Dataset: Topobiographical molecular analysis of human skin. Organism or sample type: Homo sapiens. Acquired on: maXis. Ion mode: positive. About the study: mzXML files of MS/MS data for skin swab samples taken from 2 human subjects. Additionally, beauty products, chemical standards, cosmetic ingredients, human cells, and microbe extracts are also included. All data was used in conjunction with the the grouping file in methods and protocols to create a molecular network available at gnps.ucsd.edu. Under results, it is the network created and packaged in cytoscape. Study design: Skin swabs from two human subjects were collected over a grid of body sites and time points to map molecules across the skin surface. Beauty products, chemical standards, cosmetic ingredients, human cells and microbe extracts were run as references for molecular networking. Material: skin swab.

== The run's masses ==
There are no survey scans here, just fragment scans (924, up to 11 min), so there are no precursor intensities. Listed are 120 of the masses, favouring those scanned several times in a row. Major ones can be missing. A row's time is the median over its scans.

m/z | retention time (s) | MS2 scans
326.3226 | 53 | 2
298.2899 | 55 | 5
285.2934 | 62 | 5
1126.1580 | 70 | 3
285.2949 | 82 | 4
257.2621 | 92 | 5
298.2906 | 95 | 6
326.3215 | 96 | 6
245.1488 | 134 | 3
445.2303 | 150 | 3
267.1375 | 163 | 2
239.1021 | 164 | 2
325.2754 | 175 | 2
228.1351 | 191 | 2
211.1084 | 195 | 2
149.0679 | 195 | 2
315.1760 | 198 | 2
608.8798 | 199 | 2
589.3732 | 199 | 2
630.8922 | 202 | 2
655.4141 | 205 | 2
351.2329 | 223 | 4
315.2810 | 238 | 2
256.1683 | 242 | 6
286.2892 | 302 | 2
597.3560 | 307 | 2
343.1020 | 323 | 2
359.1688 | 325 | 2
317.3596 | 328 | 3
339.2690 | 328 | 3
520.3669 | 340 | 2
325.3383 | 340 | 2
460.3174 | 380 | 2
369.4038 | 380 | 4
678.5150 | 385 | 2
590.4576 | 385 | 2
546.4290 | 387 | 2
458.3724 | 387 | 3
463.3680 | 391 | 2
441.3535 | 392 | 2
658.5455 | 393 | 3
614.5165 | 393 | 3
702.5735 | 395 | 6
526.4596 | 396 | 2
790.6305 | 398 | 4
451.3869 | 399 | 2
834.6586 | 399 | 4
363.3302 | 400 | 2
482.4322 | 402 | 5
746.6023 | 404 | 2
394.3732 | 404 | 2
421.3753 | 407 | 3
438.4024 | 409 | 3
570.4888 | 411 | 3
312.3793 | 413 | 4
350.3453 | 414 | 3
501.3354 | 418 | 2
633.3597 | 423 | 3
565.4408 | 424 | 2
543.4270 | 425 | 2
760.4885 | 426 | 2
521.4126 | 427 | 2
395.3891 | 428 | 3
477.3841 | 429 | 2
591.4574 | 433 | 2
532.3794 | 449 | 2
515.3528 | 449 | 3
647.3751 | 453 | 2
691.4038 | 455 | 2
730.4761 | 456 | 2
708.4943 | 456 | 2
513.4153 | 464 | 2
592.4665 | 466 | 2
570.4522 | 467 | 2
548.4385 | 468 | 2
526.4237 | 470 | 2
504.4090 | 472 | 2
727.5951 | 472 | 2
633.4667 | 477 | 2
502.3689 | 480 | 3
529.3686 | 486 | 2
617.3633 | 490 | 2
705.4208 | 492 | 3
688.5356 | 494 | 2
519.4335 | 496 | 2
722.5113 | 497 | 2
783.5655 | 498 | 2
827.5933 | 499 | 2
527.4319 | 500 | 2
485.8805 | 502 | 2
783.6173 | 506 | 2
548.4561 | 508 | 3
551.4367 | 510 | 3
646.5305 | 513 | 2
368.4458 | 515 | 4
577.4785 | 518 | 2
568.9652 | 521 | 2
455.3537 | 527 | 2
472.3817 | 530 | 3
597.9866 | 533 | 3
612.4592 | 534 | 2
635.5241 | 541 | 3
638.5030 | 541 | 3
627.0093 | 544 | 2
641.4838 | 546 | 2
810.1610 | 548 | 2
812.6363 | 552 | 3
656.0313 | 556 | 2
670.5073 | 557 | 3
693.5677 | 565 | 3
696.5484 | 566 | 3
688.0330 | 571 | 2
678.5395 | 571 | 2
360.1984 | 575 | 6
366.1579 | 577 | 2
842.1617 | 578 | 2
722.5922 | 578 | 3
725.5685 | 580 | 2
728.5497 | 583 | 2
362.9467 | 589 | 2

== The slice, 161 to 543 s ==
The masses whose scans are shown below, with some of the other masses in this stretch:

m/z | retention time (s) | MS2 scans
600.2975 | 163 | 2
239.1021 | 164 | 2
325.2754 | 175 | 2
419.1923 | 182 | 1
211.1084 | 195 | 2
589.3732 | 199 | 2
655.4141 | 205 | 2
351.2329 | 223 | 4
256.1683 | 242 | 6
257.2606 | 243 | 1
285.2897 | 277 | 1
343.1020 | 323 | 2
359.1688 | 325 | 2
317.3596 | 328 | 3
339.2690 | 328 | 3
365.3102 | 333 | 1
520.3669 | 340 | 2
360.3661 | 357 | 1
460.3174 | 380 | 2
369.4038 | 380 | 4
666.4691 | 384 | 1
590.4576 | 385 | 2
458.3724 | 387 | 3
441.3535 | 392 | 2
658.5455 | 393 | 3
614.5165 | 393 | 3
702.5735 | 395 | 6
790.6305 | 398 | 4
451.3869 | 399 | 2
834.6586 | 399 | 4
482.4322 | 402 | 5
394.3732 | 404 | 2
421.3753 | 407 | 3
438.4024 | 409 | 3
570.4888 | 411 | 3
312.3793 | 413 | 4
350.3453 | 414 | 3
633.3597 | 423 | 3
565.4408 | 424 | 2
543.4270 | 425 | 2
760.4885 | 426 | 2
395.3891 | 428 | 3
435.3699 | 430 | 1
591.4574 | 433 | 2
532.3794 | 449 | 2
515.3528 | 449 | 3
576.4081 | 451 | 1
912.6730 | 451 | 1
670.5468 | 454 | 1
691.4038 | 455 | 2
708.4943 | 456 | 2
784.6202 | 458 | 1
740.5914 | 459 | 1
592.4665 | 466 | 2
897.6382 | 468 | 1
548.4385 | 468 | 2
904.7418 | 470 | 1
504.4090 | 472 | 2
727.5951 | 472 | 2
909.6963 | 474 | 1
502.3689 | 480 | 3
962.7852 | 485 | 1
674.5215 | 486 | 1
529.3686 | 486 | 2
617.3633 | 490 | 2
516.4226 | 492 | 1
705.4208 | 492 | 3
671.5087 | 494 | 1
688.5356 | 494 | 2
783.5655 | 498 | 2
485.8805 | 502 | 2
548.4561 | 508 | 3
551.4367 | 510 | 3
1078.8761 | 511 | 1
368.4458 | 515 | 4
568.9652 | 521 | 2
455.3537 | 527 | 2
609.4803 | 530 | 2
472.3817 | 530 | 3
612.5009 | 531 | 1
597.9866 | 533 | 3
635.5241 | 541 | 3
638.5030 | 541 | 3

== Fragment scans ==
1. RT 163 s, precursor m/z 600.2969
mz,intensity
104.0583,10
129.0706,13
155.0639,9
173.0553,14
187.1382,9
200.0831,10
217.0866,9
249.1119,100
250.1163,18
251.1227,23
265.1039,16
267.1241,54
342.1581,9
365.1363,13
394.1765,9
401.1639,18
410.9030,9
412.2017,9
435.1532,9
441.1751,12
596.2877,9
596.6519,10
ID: Ion formula probably C29H46NO12+. A better scan would help confirm this.
Assigned peaks:
- 129.0706 C10H9+
- 217.0866 C13H13O3+
- 249.1119 C14H17O4+
- 265.1039 C14H17O5+
- 401.1639 C15H29O12+ (C14H17N lost)
- 441.1751 C21H29O10+ (C8H17NO2 lost)

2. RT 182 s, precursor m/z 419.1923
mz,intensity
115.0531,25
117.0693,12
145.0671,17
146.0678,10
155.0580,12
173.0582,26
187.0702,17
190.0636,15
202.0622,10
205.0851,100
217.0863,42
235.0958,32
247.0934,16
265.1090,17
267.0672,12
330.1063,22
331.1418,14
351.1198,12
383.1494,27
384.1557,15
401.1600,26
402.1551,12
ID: Reads as metal adduct ion.

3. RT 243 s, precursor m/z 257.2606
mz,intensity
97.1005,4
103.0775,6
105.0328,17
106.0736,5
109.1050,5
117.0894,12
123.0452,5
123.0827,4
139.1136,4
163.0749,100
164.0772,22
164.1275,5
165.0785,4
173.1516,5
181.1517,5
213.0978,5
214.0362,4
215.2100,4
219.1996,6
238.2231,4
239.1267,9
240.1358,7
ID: Ion formula probably C15H33N2O+. A better scan would help confirm this. Much of the strong signal is not assigned to this ion.

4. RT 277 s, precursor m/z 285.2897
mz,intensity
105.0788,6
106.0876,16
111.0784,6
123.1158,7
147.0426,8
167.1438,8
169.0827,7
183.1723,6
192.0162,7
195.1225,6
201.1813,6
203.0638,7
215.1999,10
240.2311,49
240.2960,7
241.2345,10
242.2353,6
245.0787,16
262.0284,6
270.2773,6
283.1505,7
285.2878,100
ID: Ion formula probably C17H37N2O+. A better scan would help confirm this.

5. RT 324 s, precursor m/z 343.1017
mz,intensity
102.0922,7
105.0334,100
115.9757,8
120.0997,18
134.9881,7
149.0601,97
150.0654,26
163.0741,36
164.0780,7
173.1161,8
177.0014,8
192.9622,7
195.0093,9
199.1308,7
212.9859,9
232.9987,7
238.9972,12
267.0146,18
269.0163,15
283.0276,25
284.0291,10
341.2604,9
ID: Likely calcium adduct ion: CaC18H23O2S+.

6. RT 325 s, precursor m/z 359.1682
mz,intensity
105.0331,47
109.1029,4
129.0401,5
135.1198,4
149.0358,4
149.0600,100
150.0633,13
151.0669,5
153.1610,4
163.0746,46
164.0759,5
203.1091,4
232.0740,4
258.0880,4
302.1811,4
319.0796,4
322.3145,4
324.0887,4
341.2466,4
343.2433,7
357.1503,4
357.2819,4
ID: Ion formula probably C17H27O8+. Another ion of the same compound would help confirm this.
Assigned peaks:
- 105.0331 C7H5O+
- 149.0600 C9H9O2+
- 163.0746 C10H11O2+ (C7H16O6 lost)

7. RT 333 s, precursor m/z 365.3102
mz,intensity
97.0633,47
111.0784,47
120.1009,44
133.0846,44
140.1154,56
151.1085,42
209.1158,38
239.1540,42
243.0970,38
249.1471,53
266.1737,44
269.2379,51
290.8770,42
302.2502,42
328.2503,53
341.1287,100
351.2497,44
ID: Ion formula probably C20H42N2NaO2+. Another ion of the same compound would help confirm this.

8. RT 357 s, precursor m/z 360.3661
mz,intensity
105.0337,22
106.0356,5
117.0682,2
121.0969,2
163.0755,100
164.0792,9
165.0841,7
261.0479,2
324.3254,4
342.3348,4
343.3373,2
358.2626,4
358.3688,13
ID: Composition C25H46N+; not identified further. Much of the strong signal is not assigned to this ion.

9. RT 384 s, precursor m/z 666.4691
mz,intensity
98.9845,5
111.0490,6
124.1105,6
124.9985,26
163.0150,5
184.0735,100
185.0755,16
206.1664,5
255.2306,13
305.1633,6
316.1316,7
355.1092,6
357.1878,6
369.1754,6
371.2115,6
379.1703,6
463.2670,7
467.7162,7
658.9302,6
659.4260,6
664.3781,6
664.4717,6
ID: A weak lead: PC 26:0;O, C34H69NO9P, [M]+.
Assigned peaks:
- 98.9845 H4O4P+
- 124.1105 C8H14N+
- 124.9985 C2H6O4P+
- 255.2306 C16H31O2+

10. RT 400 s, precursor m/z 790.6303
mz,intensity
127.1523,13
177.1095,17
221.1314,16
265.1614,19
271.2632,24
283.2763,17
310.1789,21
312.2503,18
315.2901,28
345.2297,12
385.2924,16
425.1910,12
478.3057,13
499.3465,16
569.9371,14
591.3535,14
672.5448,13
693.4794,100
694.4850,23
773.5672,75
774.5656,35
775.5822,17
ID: Ion formula probably C44H89NO8P+. A better scan would help confirm this.

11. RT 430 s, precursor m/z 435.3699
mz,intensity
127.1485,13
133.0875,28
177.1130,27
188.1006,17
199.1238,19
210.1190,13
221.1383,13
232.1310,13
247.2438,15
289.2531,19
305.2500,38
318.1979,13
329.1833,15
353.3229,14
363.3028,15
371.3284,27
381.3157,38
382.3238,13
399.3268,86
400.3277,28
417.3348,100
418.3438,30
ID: Ion formula probably C24H51O6+. A better scan would help confirm this. Much of the strong signal is not assigned to this ion.

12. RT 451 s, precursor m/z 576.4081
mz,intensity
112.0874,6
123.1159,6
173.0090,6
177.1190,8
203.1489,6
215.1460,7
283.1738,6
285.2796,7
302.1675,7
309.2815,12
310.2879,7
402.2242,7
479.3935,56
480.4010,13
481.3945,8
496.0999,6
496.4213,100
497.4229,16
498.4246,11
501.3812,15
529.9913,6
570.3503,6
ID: Composition C30H58NO9+; not identified further. A better scan would help confirm this.

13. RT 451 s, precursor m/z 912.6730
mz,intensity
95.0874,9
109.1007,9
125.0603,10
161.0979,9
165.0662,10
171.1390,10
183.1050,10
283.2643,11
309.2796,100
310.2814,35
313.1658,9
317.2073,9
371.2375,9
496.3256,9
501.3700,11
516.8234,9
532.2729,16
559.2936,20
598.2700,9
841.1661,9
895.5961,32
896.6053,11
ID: Ion formula probably C49H96NNaO10P+. Another ion of the same compound would help confirm this.
Assigned peaks:
- 109.1007 C8H13+
- 125.0603 C7H9O2+
- 171.1390 C10H19O2+
- 283.2643 C18H35O2+
- 309.2796 C20H37O2+
- 559.2936 C26H49NaO9P+

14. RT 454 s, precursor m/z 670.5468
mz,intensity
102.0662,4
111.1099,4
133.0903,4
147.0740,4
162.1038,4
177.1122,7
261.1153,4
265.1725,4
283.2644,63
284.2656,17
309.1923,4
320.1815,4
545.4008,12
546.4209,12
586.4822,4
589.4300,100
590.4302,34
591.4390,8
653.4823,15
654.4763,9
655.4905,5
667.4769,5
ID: Ion formula probably C35H76NO10+. Much of the strong signal is not assigned to this ion.

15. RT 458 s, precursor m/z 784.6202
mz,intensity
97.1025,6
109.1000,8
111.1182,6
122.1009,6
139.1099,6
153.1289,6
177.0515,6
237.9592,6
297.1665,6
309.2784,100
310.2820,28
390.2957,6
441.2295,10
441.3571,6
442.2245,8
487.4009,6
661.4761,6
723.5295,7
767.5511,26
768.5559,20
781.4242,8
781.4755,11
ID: A weak lead: PE 40:1, C45H88NO8P, [M+H-H2O]+.
Assigned peaks:
- 97.1025 C7H13+
- 109.1000 C8H13+
- 139.1099 C9H15O+
- 177.0515 C10H9O3+
- 309.2784 C20H37O2+
- 390.2957 C24H40NO3+

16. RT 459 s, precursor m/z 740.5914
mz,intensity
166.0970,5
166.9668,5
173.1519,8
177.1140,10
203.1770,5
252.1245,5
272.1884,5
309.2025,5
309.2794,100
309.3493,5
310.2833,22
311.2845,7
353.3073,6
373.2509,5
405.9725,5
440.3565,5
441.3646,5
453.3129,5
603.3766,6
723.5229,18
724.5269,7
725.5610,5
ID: Ion formula probably C43H83NO6P+. Another ion of the same compound would help confirm this.
Assigned peaks:
- 173.1519 C10H21O2+
- 203.1770 C15H23+
- 309.2794 C20H37O2+
- 309.3493 C22H45+
- 453.3129 C26H46O4P+

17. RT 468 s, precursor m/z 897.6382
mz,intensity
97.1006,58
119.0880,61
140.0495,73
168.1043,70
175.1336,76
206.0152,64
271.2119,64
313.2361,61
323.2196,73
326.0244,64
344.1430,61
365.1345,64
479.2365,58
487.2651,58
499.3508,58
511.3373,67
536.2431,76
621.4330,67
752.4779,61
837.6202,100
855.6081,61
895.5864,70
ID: Ion formula probably C56H90KO6+.
Assigned peaks:
- 97.1006 C7H13+
- 175.1336 C9H19O3+
- 313.2361 C18H33O4+
- 323.2196 C19H31O4+
- 621.4330 C42H62KO+
- 837.6202 C54H86KO4+ (C2H4O2 lost)

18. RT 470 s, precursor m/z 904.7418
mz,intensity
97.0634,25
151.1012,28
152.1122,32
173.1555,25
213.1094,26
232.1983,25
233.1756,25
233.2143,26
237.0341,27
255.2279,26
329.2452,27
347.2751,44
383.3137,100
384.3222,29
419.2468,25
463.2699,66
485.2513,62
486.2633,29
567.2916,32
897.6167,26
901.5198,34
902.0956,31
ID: Ion formula probably C58H98NO6+.
Assigned peaks:
- 97.0634 C6H9O+
- 213.1094 C11H17O4+
- 255.2279 C16H31O2+
- 329.2452 C22H33O2+
- 383.3137 C23H43O4+
- 384.3222 C26H42NO+

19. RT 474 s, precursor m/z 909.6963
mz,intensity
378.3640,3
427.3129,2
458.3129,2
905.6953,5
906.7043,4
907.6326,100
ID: Ion formula probably C58H94NaO6+. Another ion of the same compound would help confirm this. Much of the strong signal is not assigned to this ion.

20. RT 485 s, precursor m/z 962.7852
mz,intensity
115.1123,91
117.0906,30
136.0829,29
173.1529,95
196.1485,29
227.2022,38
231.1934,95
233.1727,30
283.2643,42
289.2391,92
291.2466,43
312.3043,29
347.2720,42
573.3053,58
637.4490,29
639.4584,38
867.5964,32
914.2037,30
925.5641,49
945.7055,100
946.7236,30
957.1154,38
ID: Ion formula probably C54H108NO12+. Another ion of the same compound would help confirm this.
Assigned peaks:
- 115.1123 C7H15O+
- 117.0906 C6H13O2+
- 173.1529 C10H21O2+
- 231.1934 C13H27O3+
- 233.1727 C12H25O4+
- 283.2643 C18H35O2+
- 347.2720 C26H35+
- 637.4490 C33H65O11+
- 639.4584 C33H67O11+

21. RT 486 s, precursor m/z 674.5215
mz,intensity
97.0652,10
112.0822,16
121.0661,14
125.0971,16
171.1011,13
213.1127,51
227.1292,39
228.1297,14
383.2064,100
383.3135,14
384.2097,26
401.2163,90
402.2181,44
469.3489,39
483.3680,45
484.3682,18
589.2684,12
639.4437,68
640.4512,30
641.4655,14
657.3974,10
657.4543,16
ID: Composition C37H72NO9+; not identified further. Much of the strong signal is not assigned to this ion.

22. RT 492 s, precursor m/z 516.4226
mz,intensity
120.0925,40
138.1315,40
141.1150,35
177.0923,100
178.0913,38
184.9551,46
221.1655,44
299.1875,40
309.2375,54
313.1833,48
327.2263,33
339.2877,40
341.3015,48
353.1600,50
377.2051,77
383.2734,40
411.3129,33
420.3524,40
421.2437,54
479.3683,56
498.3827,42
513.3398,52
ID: Ion formula probably C29H58NO6+. A better scan would help confirm this.

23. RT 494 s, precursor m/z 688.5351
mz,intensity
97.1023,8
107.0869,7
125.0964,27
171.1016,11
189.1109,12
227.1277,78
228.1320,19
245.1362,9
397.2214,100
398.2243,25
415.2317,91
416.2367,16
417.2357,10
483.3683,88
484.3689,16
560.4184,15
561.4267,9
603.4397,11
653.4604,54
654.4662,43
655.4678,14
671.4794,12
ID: Ion formula probably C38H74NO9+. Much of the strong signal is not assigned to this ion.

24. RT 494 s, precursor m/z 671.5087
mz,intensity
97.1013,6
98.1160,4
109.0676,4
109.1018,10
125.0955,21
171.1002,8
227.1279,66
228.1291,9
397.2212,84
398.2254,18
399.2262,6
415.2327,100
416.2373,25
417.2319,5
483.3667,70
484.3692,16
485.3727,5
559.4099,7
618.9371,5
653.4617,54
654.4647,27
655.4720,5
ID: Ion formula probably C38H71O9+.
Assigned peaks:
- 97.1013 C7H13+
- 109.1018 C8H13+
- 125.0955 C8H13O+
- 171.1002 C9H15O3+
- 227.1279 C12H19O4+
- 415.2327 C21H35O8+
- 483.3667 C28H51O6+ (C10H20O3 lost)
- 655.4720 C37H67O9+ (CH4 lost)

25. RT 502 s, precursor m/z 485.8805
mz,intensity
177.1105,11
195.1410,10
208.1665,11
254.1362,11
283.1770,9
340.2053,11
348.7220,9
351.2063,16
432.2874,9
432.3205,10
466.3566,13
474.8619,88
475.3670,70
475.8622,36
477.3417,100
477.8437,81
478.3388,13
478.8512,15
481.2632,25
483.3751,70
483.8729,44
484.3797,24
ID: Reads as metal adduct ion.

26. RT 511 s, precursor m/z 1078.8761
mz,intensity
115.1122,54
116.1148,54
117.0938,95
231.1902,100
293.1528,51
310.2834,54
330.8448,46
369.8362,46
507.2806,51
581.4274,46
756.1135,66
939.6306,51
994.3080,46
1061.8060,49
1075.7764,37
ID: Ion formula probably C71H116NO6+. A better scan would help confirm this.

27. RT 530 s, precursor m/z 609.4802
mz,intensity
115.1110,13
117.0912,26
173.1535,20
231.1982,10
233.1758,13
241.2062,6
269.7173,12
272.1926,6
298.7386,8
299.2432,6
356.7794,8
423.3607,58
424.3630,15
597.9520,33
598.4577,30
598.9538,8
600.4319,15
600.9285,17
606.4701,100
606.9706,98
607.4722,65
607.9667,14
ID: Ion formula probably C35H65N2O6+. Another ion of the same compound would help confirm this.

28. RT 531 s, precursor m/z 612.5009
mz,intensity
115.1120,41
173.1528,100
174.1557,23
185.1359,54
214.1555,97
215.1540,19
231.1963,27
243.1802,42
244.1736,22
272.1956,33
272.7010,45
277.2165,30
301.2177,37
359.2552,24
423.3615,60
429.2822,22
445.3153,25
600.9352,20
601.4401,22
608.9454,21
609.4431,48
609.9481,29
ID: Ion formula probably C40H67O4+. The selected precursor is its M+1 isotope peak.

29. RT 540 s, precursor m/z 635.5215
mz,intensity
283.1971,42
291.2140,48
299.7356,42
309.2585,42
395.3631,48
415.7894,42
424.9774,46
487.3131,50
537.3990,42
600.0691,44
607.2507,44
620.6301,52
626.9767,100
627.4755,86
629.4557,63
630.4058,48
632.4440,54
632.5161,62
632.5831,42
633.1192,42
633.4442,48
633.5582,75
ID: Ion formula probably C39H71O6+. A better scan would help confirm this.

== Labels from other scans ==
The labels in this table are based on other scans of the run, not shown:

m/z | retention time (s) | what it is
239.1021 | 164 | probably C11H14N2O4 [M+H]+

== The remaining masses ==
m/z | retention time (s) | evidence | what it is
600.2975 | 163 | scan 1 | tentatively C29H46NO12+
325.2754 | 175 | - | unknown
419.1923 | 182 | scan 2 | probably a metal adduct ion
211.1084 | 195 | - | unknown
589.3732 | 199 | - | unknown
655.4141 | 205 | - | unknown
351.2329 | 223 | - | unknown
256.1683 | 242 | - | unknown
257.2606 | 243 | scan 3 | tentatively C15H33N2O+ (the spectrum may be mixed)
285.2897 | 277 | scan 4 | tentatively C17H37N2O+
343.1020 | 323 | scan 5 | probably a calcium adduct ion
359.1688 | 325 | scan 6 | tentatively C17H27O8+
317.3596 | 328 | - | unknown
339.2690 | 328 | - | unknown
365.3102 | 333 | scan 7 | tentatively C20H42N2NaO2+
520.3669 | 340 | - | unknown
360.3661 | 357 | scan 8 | probably C25H46N+ (the spectrum may be mixed)
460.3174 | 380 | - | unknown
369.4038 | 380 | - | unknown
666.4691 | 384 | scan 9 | tentatively PC 26:0;O, C34H69NO9P [M]+
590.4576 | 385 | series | likely an ethoxylated polymer, one of a series 44.026 Da apart in neutral mass
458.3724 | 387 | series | likely an ethoxylated polymer, one of a series 44.026 Da apart in neutral mass
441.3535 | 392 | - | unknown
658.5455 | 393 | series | likely an ethoxylated polymer, one of a series 44.026 Da apart in neutral mass
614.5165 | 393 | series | likely an ethoxylated polymer, one of a series 44.026 Da apart in neutral mass
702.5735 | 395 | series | likely an ethoxylated polymer, one of a series 44.026 Da apart in neutral mass
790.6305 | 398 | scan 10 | tentatively C44H89NO8P+, in a PEG-type series, so probably a contaminant
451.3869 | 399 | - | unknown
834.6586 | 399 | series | likely an ethoxylated polymer, one of a series 44.026 Da apart in neutral mass
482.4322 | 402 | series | likely an ethoxylated polymer, one of a series 44.026 Da apart in neutral mass
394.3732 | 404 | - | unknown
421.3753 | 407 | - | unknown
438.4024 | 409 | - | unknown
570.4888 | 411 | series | likely an ethoxylated polymer, one of a series 44.026 Da apart in neutral mass
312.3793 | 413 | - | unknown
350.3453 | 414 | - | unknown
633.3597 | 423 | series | likely an ethoxylated polymer, one of a series 44.026 Da apart in neutral mass
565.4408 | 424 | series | likely an ethoxylated polymer, one of a series 44.026 Da apart in neutral mass
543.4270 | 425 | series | likely an ethoxylated polymer, one of a series 44.026 Da apart in neutral mass
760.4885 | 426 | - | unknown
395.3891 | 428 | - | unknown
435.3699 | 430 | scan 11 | tentatively C24H51O6+ (the spectrum may be mixed)
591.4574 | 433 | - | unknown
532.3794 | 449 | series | likely an ethoxylated polymer, one of a series 44.026 Da apart in neutral mass
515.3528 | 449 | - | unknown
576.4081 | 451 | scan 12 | probably C30H58NO9+, in a PEG-type series, so probably a contaminant
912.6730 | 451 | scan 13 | tentatively C49H96NNaO10P+
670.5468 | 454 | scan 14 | tentatively C35H76NO10+ (the spectrum may be mixed)
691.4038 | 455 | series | likely an ethoxylated polymer, one of a series 44.026 Da apart in neutral mass
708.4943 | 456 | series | likely an ethoxylated polymer, one of a series 44.026 Da apart in neutral mass
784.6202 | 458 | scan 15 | tentatively PE 40:1, C45H88NO8P [M+H-H2O]+
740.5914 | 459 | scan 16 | tentatively C43H83NO6P+
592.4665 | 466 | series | likely an ethoxylated polymer, one of a series 44.026 Da apart in neutral mass
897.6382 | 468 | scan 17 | tentatively C56H90KO6+
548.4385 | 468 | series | likely an ethoxylated polymer, one of a series 44.026 Da apart in neutral mass
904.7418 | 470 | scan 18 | tentatively C58H98NO6+
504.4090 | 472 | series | likely an ethoxylated polymer, one of a series 44.026 Da apart in neutral mass
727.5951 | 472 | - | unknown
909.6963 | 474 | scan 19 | tentatively C58H94NaO6+ (the spectrum may be mixed)
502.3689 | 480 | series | likely an ethoxylated polymer, one of a series 44.026 Da apart in neutral mass
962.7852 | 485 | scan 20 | tentatively C54H108NO12+
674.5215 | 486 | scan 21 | probably C37H72NO9+ (the spectrum may be mixed)
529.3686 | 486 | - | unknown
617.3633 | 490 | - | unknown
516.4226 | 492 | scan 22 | tentatively C29H58NO6+
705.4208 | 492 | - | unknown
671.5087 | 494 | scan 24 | tentatively C38H71O9+
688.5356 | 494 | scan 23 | tentatively C38H74NO9+ (the spectrum may be mixed)
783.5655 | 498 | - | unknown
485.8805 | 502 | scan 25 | probably a metal adduct ion
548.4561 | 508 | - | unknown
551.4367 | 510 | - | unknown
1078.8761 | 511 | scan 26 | tentatively C71H116NO6+
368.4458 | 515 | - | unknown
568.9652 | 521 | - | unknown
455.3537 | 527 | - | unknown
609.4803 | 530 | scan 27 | tentatively C35H65N2O6+
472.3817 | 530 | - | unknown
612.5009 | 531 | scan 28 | perhaps an isotope peak of C40H67O4+
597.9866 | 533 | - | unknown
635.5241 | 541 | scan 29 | tentatively C39H71O6+
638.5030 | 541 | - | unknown